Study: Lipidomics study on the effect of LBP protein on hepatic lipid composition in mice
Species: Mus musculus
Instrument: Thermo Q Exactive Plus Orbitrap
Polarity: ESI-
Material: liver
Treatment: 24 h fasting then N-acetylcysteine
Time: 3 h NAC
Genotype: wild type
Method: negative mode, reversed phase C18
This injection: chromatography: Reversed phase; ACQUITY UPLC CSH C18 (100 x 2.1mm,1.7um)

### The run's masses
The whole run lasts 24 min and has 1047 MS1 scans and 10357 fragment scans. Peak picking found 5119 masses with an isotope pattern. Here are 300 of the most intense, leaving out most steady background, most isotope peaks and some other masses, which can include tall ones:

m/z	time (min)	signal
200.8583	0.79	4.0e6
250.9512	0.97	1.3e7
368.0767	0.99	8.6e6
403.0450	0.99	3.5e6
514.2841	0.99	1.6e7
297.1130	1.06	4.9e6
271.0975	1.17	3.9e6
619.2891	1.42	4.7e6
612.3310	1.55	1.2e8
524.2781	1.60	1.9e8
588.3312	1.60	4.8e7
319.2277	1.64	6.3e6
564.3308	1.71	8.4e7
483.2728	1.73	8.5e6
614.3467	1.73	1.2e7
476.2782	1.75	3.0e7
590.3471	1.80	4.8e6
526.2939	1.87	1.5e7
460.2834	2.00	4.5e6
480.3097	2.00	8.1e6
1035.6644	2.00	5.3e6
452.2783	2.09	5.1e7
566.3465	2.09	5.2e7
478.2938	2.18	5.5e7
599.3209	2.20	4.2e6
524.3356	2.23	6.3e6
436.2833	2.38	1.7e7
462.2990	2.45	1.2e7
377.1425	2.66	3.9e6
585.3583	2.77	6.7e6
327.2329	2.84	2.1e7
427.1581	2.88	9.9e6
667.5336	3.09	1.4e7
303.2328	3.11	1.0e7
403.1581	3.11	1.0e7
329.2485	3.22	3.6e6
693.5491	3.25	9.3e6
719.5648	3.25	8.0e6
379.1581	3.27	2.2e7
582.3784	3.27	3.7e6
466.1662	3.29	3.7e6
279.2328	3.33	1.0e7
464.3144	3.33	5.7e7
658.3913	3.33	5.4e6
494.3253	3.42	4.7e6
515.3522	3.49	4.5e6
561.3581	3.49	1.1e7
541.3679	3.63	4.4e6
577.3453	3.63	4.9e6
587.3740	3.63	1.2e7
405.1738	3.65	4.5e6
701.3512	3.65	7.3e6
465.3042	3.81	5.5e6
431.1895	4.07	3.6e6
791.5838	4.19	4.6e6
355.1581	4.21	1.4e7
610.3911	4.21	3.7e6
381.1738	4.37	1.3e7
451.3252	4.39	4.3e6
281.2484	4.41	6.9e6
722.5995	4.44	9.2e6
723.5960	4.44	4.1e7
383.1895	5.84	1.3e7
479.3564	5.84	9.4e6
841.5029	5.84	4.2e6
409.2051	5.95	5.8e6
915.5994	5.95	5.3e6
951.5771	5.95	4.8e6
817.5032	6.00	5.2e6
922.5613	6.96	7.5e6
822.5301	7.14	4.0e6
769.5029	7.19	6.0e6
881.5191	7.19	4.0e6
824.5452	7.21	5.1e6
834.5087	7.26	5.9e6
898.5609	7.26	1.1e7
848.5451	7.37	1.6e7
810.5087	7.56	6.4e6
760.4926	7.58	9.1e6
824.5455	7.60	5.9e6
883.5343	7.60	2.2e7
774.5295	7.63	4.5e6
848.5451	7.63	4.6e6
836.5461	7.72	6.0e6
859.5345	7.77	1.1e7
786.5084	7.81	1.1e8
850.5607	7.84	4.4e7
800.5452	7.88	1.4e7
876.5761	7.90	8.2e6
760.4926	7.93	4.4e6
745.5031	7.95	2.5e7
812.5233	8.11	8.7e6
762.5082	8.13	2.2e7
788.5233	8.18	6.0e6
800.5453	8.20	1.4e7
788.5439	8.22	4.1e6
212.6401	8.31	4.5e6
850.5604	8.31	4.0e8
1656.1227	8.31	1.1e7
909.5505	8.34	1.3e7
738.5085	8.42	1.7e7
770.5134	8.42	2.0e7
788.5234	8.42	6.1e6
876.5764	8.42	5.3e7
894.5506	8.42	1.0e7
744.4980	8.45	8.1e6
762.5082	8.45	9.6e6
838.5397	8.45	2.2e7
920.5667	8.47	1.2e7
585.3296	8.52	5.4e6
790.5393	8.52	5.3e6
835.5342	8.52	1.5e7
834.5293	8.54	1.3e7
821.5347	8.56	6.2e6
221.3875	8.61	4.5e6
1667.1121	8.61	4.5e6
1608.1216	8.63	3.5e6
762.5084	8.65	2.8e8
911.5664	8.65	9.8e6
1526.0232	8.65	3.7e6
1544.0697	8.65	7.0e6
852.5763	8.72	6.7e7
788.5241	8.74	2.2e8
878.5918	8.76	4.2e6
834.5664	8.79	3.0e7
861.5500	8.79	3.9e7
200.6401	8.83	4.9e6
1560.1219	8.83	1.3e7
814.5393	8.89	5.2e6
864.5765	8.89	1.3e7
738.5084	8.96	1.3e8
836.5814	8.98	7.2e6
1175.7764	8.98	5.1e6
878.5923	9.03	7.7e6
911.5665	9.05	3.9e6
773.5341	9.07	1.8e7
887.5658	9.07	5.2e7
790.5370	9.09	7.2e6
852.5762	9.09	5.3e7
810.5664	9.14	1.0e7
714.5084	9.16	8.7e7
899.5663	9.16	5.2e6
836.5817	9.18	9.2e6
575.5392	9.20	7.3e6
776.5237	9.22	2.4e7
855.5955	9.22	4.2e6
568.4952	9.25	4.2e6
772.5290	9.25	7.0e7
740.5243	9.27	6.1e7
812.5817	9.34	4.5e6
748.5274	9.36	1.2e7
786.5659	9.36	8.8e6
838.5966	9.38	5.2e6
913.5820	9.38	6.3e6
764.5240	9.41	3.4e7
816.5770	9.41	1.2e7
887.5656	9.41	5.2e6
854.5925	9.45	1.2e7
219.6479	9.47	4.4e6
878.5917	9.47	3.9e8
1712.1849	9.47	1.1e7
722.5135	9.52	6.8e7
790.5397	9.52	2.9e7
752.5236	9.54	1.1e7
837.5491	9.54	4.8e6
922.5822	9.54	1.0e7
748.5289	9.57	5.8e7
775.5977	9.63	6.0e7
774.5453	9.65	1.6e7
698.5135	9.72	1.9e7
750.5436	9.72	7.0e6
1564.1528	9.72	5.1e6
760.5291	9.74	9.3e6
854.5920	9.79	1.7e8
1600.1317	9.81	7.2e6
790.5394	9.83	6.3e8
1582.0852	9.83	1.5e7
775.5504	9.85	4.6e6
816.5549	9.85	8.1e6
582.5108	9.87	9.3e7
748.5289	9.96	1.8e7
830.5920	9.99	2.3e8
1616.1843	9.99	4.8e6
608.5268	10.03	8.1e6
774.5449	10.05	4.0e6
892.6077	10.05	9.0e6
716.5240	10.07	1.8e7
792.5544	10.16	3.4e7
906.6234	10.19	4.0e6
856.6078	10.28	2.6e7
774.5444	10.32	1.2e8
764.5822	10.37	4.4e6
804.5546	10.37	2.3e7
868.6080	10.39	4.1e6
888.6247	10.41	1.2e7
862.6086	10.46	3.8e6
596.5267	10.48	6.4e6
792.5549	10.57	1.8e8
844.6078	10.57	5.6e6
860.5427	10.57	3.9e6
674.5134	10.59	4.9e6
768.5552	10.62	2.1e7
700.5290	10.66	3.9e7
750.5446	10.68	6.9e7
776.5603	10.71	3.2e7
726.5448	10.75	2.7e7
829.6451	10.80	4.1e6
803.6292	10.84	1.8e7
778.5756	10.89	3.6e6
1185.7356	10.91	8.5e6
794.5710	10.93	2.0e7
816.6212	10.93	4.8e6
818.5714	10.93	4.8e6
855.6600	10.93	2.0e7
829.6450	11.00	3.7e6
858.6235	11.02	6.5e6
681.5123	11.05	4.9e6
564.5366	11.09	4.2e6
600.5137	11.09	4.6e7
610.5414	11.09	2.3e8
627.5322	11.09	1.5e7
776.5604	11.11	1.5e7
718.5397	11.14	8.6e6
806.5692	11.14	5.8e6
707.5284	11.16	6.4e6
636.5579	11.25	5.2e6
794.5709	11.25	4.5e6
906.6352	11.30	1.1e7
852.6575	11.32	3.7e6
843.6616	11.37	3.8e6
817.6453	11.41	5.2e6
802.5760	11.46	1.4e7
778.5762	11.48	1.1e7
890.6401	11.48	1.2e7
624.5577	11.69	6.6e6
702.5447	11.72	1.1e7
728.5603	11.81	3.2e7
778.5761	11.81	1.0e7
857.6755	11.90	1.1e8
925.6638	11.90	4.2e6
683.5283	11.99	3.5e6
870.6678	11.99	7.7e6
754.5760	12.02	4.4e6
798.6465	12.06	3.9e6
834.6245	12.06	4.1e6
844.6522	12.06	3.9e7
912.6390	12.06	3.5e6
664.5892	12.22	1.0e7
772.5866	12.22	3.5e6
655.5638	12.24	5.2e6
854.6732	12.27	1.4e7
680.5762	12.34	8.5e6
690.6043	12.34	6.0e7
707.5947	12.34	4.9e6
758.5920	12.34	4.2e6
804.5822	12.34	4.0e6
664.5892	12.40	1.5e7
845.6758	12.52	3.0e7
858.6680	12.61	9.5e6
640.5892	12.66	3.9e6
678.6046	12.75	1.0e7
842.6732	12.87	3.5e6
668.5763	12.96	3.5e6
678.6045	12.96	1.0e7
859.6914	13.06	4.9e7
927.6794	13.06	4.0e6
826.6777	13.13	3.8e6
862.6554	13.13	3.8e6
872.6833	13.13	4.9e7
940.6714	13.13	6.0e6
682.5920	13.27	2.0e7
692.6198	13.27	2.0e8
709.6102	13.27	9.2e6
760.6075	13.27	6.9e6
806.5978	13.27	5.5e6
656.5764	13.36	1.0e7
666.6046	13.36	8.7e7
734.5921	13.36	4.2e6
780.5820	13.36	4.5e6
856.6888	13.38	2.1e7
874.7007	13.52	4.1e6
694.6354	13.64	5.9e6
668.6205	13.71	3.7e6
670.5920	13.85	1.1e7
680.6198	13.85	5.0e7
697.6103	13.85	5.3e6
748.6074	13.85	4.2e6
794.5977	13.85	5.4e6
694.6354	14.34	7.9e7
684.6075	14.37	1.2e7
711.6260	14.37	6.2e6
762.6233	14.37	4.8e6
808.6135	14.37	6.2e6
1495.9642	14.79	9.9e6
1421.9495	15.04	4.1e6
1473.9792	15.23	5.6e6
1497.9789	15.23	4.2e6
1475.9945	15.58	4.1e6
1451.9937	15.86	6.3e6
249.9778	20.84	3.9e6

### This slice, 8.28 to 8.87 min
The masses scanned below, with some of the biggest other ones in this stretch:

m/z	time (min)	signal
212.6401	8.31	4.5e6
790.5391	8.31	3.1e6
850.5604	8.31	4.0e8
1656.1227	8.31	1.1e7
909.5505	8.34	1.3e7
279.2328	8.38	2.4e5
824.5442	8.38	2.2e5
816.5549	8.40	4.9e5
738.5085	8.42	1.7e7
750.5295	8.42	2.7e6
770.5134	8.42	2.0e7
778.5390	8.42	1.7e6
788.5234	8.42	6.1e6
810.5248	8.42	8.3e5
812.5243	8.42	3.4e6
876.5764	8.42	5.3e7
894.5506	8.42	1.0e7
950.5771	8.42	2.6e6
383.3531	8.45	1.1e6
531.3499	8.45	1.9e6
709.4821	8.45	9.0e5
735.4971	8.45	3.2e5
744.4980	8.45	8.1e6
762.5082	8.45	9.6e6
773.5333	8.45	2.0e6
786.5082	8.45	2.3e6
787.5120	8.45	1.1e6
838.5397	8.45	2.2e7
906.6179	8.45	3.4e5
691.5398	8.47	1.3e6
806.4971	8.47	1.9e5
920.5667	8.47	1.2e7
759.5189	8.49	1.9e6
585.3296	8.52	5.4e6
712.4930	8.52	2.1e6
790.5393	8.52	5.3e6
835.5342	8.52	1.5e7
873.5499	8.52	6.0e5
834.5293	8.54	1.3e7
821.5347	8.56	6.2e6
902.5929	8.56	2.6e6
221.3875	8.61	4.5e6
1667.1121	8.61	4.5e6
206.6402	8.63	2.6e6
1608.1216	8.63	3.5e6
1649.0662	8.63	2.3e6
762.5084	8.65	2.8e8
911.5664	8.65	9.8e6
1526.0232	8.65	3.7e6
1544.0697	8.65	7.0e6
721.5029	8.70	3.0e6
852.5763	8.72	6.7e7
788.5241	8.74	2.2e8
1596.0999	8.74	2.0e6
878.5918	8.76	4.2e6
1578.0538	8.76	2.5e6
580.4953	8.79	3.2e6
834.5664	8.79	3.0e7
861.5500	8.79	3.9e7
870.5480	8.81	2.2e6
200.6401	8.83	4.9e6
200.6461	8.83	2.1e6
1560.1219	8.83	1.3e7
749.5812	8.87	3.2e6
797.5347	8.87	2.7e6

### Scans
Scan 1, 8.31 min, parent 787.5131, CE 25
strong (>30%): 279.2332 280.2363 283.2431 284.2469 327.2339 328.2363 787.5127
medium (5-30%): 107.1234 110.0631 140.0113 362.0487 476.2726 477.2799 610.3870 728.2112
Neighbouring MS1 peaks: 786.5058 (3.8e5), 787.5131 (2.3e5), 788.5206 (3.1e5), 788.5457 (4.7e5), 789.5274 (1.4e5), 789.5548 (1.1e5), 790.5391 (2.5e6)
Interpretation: [M-H]- of PE 40:8, C45H74NO8P. The selected precursor is its M+1 isotope peak.

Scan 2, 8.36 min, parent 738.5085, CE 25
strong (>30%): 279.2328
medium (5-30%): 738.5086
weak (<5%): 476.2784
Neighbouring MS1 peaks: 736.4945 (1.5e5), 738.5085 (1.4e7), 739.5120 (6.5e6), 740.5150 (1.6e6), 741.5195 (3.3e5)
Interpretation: [M-H]- of PE 18:2_18:2, C41H74NO8P (rule-based lipid annotation).
Assigned peaks: 279.2328 C18H31O2-; 476.2784 C23H43NO7P-; 738.5086 C41H73NO8P- precursor

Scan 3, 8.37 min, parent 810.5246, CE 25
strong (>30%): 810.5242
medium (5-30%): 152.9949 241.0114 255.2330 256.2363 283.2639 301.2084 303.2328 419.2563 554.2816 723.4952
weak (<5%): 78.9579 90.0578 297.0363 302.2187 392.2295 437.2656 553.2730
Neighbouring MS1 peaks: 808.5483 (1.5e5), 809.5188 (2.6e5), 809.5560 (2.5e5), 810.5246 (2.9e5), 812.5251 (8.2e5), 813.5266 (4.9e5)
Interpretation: Ion formula C41H78O13P-; adduct and structure open. Class: Glycerophospholipids. The selected precursor is its M+1 isotope peak.

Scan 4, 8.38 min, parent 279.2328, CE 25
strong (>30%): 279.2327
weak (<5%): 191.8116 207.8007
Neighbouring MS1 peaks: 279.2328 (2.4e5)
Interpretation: Ion formula C18H31O2-; adduct and structure open. May be an in-source fragment.

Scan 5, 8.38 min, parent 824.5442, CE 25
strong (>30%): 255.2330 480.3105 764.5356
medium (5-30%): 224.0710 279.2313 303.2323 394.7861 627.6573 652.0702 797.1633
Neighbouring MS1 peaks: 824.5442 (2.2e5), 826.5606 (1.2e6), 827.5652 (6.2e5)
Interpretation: [M+HCOO]- of PC 36:5, C44H78NO8P. This scan alone may not settle the call.
Assigned peaks: 224.0710 C14H10NO2-; 255.2330 C16H31O2-; 303.2323 C20H31O2-; 480.3105 C23H47NO7P-; 764.5356 C44H77O8P-•

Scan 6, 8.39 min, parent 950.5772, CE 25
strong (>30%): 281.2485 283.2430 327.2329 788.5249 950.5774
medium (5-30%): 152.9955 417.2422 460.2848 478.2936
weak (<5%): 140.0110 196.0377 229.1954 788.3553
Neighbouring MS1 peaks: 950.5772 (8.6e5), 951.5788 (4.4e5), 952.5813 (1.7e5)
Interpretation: Tentatively CCC=CCC=CCC=CCC=CCC=CCC=CCCC(=O)OC(COC(=O)CCCCCCCC=CCCCCCCCC)COP(=O)(O)OCCNCC1(O)OCC(O)C(O)C1O or a related isomer (C51H86NO13P, [M-H]-). Class: Glycerophospholipids.
Chance of each structure for C51H86NO13P [M-H]-: 0.24 CCC=CCC=CCC=CCC=CCC=CCC=CCCC(=O)OC(COC(=O)CCCCCCCC=CCCCCCCCC)COP(=O)(O)OCCNCC1(O)OCC(O)C(O)C1O; 0.18 CCC=CCC=CCC=CCC=CCC=CCC=CCCC(=O)OCC(COP(=O)(O)OCCNCC1(O)OCC(O)C(O)C1O)OC(=O)CCCCCCCC=CCCCCCCCC; 0.58 something else
Assigned peaks: 152.9955 C3H6O5P-; 229.1954 C17H25-; 281.2485 C18H33O2-; 283.2430 C21H31-; 327.2329 C22H31O2-; 417.2422 C28H33O3-; 460.2848 C30H38NO3-; 478.2936 C23H45NO7P-; 788.5249 C45H75NO8P- (loss of C6H10O5); 950.5774 C51H85NO13P- precursor

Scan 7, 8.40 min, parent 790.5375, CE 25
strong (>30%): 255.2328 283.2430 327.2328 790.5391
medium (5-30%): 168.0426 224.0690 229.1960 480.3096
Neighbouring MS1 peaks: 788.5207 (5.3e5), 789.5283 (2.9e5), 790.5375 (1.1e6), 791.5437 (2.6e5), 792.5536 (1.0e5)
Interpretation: Ion formula C45H77NO8P-; adduct and structure open.
Assigned peaks: 168.0426 C4H11NO4P-; 224.0690 C7H15NO5P-; 229.1960 C17H25-; 255.2328 C16H31O2-; 283.2430 C21H31-; 327.2328 C22H31O2-; 480.3096 C23H47NO7P-; 790.5391 C45H77NO8P- precursor

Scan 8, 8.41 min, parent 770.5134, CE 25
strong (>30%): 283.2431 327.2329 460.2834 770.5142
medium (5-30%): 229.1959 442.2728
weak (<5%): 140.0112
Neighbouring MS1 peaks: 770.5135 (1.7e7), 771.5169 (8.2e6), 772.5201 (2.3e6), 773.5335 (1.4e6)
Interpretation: Ion C45H73NO7P-, likely [M-H]- of C45H74NO7P; structure open.
Assigned peaks: 229.1959 C17H25-; 283.2431 C21H31-; 327.2329 C22H31O2-; 442.2728 C23H41NO5P-; 460.2834 C23H43NO6P-; 770.5142 C45H73NO7P- precursor

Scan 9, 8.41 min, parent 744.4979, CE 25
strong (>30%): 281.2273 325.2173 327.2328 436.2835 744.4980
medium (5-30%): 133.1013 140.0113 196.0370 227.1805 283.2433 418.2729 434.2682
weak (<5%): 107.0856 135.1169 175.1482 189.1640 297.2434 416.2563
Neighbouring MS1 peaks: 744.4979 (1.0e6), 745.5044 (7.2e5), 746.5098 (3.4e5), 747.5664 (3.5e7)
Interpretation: [M-H]- of PE O-38:8, C43H72NO7P.
Assigned peaks: 107.0856 C8H11-; 133.1013 C10H13-; 135.1169 C10H15-; 140.0113 C2H7NO4P-; 189.1640 C14H21-; 196.0370 C5H11NO5P-; 227.1805 C17H23-; 281.2273 C21H29-; 283.2433 C21H31-; 325.2173 C22H29O2-; 327.2328 C22H31O2-; 416.2563 C21H39NO5P-; 418.2729 C21H41NO5P-; 434.2682 C21H41NO6P-; 436.2835 C21H43NO6P-; 744.4980 C43H71NO7P- precursor

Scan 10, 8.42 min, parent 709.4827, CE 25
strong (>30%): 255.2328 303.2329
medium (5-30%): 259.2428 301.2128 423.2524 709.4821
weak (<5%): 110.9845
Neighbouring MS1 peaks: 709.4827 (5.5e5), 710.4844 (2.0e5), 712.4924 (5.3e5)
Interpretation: Ion C40H70O8P-, likely [M-H]- of C40H71O8P; structure open.
Chance of each structure for C40H71O8P [M-H]-: 0.16 CCCCCC=CCC=CCC=CCC=CCCCC(=O)OC(COC(=O)CCCCCCCCCCCCCCC)COP(=O)(O)OC (in silico); 0.11 CCC=CCC=CCC=CCCCCCCCC(=O)OC(COC(=O)CCCCCCCC=CCCCCCCCC)COP(=O)(O)OC; 0.04 CCCCCC=CCC=CCC=CCC=CCCCC(=O)OC(COC(=O)CCCCCCCCCCCCCCC)COP(=O)(O)CO; 0.04 CCCCC=CCCCCCCCC(=O)OCC(COP(=O)(O)OC)OC(=O)CCCCCCCCC=CCC=CCC=CCCCCC; 0.04 CCC=CCC=CCC=CCC=CCCCCCCC(=O)OC(COC(=O)CCCCCCCCCCCCCC)COP(=O)(O)OCC; 0.61 something else
Assigned peaks: 255.2328 C16H31O2-; 259.2428 C19H31-; 303.2329 C20H31O2-; 423.2524 C20H40O7P-; 709.4821 C40H70O8P- precursor

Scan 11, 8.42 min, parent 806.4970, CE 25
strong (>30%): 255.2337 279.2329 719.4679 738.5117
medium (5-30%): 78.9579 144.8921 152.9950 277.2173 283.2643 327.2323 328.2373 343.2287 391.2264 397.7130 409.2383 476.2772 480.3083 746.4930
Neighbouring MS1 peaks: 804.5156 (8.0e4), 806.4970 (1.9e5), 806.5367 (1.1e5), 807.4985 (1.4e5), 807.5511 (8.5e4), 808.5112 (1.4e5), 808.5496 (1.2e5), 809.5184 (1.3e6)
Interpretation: Elutes with scan 2, and the two masses fit one molecule, C41H74NO8P, as [M-H]- there and [M-H+HCOONa]- here. Without that clue: Level 3: PS 16:0_22:6 | C44H74NO10P | [M-H]-.
Assigned peaks: 152.9950 C3H6O5P-; 255.2337 C16H31O2-; 277.2173 C18H29O2-; 279.2329 C18H31O2-; 283.2643 C18H35O2-; 327.2323 C22H31O2-; 391.2264 C26H31O3-; 409.2383 C26H33O4-; 476.2772 C23H43NO7P-; 480.3083 C23H47NO7P-

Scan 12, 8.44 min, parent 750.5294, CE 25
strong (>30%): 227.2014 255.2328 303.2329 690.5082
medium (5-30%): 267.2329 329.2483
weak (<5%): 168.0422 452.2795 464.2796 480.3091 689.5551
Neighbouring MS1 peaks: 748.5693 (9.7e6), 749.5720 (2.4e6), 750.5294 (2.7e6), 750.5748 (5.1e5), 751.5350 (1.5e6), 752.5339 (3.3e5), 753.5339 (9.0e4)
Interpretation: Level 3: PC 14:0_16:0 | C38H76NO8P | [M+HCOO]-.
Assigned peaks: 168.0422 C4H11NO4P-; 227.2014 C14H27O2-; 255.2328 C16H31O2-; 267.2329 C17H31O2-; 303.2329 C20H31O2-; 329.2483 C22H33O2-; 480.3091 C23H47NO7P-; 690.5082 C37H73NO8P- (loss of C2H4O2)

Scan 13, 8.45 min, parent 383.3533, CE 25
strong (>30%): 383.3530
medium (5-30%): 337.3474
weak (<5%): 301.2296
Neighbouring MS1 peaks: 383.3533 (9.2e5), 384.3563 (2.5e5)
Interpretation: Ion formula probably C24H47O3-. This scan alone may not settle the call.
Assigned peaks: 337.3474 C23H45O- (loss of CH2O2); 383.3530 C24H47O3- precursor

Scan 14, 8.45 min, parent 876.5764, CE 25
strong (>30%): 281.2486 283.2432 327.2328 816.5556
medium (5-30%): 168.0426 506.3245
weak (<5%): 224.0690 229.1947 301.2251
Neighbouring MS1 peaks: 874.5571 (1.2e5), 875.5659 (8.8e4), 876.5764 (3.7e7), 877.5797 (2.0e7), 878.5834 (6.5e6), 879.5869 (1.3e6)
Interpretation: PC 18:1_22:6, C48H82NO8P, [M+HCOO]-; phosphatidylcholine by its class-specific fragments.
Assigned peaks: 168.0426 C4H11NO4P-; 281.2486 C18H33O2-; 283.2432 C21H31-; 327.2328 C22H31O2-; 506.3245 C25H49NO7P-; 816.5556 C47H79NO8P- (loss of C2H4O2)

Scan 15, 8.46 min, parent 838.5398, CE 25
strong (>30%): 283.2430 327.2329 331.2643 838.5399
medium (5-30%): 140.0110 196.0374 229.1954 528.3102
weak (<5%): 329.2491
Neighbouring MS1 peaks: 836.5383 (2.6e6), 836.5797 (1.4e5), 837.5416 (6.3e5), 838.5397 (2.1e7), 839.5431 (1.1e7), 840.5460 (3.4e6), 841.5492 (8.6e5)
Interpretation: Fragments are those of a phosphatidylethanolamine. Mass fits PE 22:4_22:6, C49H78NO8P, as [M-H]-.
Assigned peaks: 140.0110 C2H7NO4P-; 196.0374 C5H11NO5P-; 229.1954 C17H25-; 283.2430 C21H31-; 327.2329 C22H31O2-; 331.2643 C22H35O2-; 838.5399 C49H77NO8P- precursor

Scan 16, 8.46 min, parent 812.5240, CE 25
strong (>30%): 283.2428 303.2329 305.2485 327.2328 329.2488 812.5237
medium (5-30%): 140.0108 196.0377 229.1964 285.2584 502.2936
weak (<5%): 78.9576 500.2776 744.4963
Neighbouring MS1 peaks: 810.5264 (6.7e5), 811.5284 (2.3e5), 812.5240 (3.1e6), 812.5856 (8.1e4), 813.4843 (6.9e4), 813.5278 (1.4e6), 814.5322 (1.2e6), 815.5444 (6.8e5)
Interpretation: Fragments are those of a phosphatidylethanolamine. Mass fits PE 42:9, C47H76NO8P, as [M-H]-.
Assigned peaks: 140.0108 C2H7NO4P-; 196.0377 C5H11NO5P-; 229.1964 C17H25-; 283.2428 C21H31-; 285.2584 C21H33-; 303.2329 C20H31O2-; 305.2485 C20H33O2-; 327.2328 C22H31O2-; 329.2488 C22H33O2-; 500.2776 C25H43NO7P-; 502.2936 C25H45NO7P-; 812.5237 C47H75NO8P- precursor

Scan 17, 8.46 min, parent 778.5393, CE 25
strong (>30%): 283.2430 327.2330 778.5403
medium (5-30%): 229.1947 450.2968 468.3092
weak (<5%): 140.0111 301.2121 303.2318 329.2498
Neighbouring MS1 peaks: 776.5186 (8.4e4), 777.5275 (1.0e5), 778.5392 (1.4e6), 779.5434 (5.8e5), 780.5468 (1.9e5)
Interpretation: Ion C44H77NO8P-, likely [M-H]- of C44H78NO8P; structure open.
Chance of each structure for C44H78NO8P [M-H]-: 0.12 CCC=CCC=CCC=CCC=CCC=CCC=CCCC(=O)OC(COCCCCCCCCCCCCCCCCCO)COP(=O)(O)OCCN (in silico); 0.88 something else
Assigned peaks: 283.2430 C21H31-; 303.2318 C20H31O2-; 327.2330 C22H31O2-; 468.3092 C22H47NO7P-; 778.5403 C44H77NO8P- precursor

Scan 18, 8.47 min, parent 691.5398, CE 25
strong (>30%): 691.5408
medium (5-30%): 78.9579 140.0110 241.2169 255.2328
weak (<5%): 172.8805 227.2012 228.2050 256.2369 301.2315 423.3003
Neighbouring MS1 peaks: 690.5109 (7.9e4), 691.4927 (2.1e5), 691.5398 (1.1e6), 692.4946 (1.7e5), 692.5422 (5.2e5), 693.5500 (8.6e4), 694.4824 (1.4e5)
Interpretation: Ion C37H76N2O7P-, likely [M-H]- of C37H77N2O7P; structure open.
Assigned peaks: 140.0110 C2H7NO4P-; 227.2012 C14H27O2-; 241.2169 C15H29O2-; 255.2328 C16H31O2-; 691.5408 C37H76N2O7P- precursor

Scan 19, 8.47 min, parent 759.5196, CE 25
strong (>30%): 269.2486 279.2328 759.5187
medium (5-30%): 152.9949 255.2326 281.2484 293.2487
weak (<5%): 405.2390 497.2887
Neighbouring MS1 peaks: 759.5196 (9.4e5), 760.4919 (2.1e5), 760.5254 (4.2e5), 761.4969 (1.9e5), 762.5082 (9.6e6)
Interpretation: The fragments point to phosphatidylglycerol (or its isomer BMP): PG 17:0_18:2, C41H77O10P, [M-H]-.
Assigned peaks: 152.9949 C3H6O5P-; 255.2326 C16H31O2-; 269.2486 C17H33O2-; 279.2328 C18H31O2-; 281.2484 C18H33O2-; 293.2487 C19H33O2-; 759.5187 C41H76O10P- precursor

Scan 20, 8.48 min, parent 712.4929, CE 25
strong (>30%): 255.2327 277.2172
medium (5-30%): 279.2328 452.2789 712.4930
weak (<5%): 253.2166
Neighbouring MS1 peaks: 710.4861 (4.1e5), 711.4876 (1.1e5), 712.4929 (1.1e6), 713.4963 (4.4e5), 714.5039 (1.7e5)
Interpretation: Lipid: PE 16:0_18:3 (C39H72NO8P, [M-H]-). Double-bond positions are not determined.
Assigned peaks: 253.2166 C16H29O2-; 255.2327 C16H31O2-; 277.2172 C18H29O2-; 279.2328 C18H31O2-; 452.2789 C21H43NO7P-; 712.4930 C39H71NO8P- precursor

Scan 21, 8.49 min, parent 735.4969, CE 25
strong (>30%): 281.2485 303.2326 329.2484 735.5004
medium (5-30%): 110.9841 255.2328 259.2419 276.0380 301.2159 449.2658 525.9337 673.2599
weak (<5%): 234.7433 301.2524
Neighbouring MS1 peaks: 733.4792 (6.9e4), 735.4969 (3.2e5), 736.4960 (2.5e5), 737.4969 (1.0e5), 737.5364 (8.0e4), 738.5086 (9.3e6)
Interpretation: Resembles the [M-H]- spectrum of PE 38:5 (m/z 764.5236); the precursor differs by -CH3N. Ion C42H72O8P-, neutral C42H73O8P. The scaffold is a hypothesis.
Assigned peaks: 255.2328 C16H31O2-; 259.2419 C19H31-; 281.2485 C18H33O2-; 303.2326 C20H31O2-; 329.2484 C22H33O2-; 449.2658 C22H42O7P-; 735.5004 C42H72O8P- precursor

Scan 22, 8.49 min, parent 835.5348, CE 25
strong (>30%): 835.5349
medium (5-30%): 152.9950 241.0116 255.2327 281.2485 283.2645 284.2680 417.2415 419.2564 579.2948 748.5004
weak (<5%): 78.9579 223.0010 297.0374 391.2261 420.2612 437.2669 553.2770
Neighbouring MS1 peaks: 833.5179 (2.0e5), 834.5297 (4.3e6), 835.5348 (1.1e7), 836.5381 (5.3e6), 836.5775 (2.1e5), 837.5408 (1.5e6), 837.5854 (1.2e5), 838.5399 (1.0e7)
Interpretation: The fragments point to phosphatidylinositol: PI 16:0_18:1, C43H81O13P, [M-H]-.
Assigned peaks: 152.9950 C3H6O5P-; 223.0010 C6H8O7P-; 241.0116 C6H10O8P-; 255.2327 C16H31O2-; 281.2485 C18H33O2-; 283.2645 C18H35O2-; 297.0374 C9H14O9P-; 391.2261 C19H36O6P-; 417.2415 C21H38O6P-; 419.2564 C21H40O6P-; 437.2669 C21H42O7P-; 553.2770 C25H46O11P-; 579.2948 C27H48O11P-; 835.5349 C43H80O13P- precursor

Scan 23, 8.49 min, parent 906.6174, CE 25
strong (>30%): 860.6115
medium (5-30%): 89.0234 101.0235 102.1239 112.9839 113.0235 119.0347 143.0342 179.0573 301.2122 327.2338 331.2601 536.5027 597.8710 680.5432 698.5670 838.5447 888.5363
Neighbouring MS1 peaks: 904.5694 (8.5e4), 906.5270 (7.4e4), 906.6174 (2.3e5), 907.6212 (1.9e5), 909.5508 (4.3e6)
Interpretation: Ion formula C47H88NO15-; adduct and structure open. Class: Sphingolipids.
Assigned peaks: 89.0234 C3H5O3-; 101.0235 C4H5O3-; 113.0235 C5H5O3-; 119.0347 C4H7O4-; 143.0342 C6H7O4-; 838.5447 C46H78O13-•; 860.6115 C46H86NO13- (loss of CH2O2)

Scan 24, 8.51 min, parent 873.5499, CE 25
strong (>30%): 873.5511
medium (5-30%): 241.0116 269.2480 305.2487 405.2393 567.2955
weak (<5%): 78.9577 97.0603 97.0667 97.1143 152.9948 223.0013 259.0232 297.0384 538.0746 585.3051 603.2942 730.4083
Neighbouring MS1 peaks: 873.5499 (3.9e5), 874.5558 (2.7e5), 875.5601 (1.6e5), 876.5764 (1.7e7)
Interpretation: PI 17:0_20:3, C46H83O13P, [M-H]-; phosphatidylinositol by its class-specific fragments.
Assigned peaks: 97.0667 C6H9O-; 152.9948 C3H6O5P-; 223.0013 C6H8O7P-; 241.0116 C6H10O8P-; 269.2480 C17H33O2-; 297.0384 C9H14O9P-; 305.2487 C20H33O2-; 585.3051 C26H50O12P-; 603.2942 C29H48O11P-; 873.5511 C46H82O13P- precursor

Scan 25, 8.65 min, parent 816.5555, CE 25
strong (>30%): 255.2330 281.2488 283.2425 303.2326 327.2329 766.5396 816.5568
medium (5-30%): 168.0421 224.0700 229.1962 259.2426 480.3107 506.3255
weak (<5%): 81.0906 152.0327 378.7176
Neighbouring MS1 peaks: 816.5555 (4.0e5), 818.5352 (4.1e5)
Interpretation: Ion C47H79NO8P-, likely [M-H]- of C47H80NO8P; structure open.
Chance of each structure for C47H80NO8P [M-H]-: 0.12 CCC=CCC=CCC=CCC=CCC=CCC=CCCC(=O)OCC(COP(=O)(O)OCCN(C)C)OC(=O)CCCCCCCC=CCCCCCCCC; 0.09 CCC=CCC=CCC=CCC=CCC=CCC=CCCC(=O)OC(COC(=O)CCCCCCCC=CCCCCCCCC)COP(=O)(O)OCCN(C)C; 0.04 CCC=CCC=CCC=CCC=CCC=CCCCC(=O)OCC(COP(=O)(O)OCCN(C)C)OC(=O)CCCCCCCCCC=CCC=CCCCCC; 0.75 something else
Assigned peaks: 168.0421 C4H11NO4P-; 224.0700 C7H15NO5P-; 229.1962 C17H25-; 255.2330 C16H31O2-; 259.2426 C19H31-; 281.2488 C18H33O2-; 283.2425 C21H31-; 303.2326 C20H31O2-; 327.2329 C22H31O2-; 480.3107 C30H42NO4-; 506.3255 C25H49NO7P-; 766.5396 C43H77NO8P- (loss of C4H2); 816.5568 C47H79NO8P- precursor

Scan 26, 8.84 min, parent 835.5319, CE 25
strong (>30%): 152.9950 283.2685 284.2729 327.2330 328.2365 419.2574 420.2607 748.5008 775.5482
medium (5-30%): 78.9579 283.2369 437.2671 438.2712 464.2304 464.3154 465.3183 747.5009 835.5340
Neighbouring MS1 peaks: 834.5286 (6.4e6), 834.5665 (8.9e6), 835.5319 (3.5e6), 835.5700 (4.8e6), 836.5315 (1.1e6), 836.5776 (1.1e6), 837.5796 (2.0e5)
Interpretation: Ion formula C46H77NO10P-; adduct and structure open. The selected precursor is its M+1 isotope peak. The spectrum may be mixed.

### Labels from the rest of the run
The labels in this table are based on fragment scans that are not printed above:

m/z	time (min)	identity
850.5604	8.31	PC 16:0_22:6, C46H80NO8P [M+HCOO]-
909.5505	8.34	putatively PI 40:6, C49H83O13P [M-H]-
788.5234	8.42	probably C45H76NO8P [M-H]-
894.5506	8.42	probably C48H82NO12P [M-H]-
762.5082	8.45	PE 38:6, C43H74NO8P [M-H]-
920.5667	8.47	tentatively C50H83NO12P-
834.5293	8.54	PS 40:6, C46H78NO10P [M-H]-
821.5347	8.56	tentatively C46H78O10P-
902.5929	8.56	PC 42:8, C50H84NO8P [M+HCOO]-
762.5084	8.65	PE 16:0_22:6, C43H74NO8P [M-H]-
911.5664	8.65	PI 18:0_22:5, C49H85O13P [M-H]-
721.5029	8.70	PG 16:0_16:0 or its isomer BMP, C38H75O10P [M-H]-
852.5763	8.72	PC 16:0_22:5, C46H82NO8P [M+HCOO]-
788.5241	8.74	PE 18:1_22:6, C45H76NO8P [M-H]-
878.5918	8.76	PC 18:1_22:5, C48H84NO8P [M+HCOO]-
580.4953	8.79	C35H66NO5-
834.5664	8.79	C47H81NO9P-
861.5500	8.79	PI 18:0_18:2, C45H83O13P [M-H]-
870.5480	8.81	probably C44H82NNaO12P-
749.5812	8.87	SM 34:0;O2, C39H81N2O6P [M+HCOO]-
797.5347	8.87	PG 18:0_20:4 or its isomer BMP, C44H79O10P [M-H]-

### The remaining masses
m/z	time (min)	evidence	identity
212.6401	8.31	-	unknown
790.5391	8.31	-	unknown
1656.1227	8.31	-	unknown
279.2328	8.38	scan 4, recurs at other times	probably C18H31O2- (perhaps background, or a peak's tail)
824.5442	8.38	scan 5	likely PC 36:5, C44H78NO8P [M+HCOO]-
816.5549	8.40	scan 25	probably C47H80NO8P [M-H]-
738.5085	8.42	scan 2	PE 18:2_18:2, C41H74NO8P [M-H]-
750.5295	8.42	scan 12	PC 14:0_16:0, C38H76NO8P [M+HCOO]-
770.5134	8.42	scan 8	probably C45H74NO7P [M-H]-
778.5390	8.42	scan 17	probably C44H78NO8P [M-H]-
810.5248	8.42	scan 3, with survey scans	probably an isotope peak of 809.5186
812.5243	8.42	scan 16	PE 42:9, C47H76NO8P [M-H]-
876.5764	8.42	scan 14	PC 18:1_22:6, C48H82NO8P [M+HCOO]-
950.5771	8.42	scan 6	tentatively CCC=CCC=CCC=CCC=CCC=CCC=CCCC(=O)OC(COC(=O)CCCCCCCC=CCCCCCCCC)COP(=O)(O)OCCNCC1(O)OCC(O)C(O)C1O or an isomer, C51H86NO13P [M-H]-
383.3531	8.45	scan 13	tentatively C24H47O3-
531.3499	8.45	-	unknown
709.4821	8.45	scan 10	probably C40H71O8P [M-H]-
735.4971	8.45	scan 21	probably C42H73O8P [M-H]-
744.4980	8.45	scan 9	PE O-38:8, C43H72NO7P [M-H]-
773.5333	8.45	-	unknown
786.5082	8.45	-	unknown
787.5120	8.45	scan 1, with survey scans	probably an isotope peak of 786.5082
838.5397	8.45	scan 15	PE 22:4_22:6, C49H78NO8P [M-H]-
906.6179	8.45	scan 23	C47H88NO15-
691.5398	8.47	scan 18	probably C37H77N2O7P [M-H]-
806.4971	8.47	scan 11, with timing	PS 16:0_22:6, C44H74NO10P [M-H]-, though it may just be [M-H+HCOONa]- of the molecule that gives 738.5085 (PE 18:2_18:2)
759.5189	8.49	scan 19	PG 17:0_18:2 or its isomer BMP, C41H77O10P [M-H]-
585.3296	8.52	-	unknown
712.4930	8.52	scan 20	PE 16:0_18:3, C39H72NO8P [M-H]-
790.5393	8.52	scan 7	C45H77NO8P-
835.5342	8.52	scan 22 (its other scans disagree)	PI 16:0_18:1, C43H81O13P [M-H]-
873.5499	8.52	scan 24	PI 17:0_20:3, C46H83O13P [M-H]-
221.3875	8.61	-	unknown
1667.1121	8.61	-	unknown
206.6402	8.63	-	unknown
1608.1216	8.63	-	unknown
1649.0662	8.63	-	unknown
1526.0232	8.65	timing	probably [2M-H]- of the molecule that gives 762.5084 (PE 16:0_22:6)
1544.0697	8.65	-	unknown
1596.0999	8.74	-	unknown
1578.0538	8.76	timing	probably [2M-H]- of the molecule that gives 788.5241 (PE 18:1_22:6)
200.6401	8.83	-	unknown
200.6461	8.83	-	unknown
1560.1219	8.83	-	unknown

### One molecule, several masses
- At 8.65 min, 2 masses probably come from one molecule, PE 16:0_22:6 (C43H74NO8P): 762.5084 [M-H]- and 1526.0232 [2M-H]-.
- At 8.74 min, 2 masses probably come from one molecule, PE 18:1_22:6 (C45H76NO8P): 788.5241 [M-H]- and 1578.0538 [2M-H]-.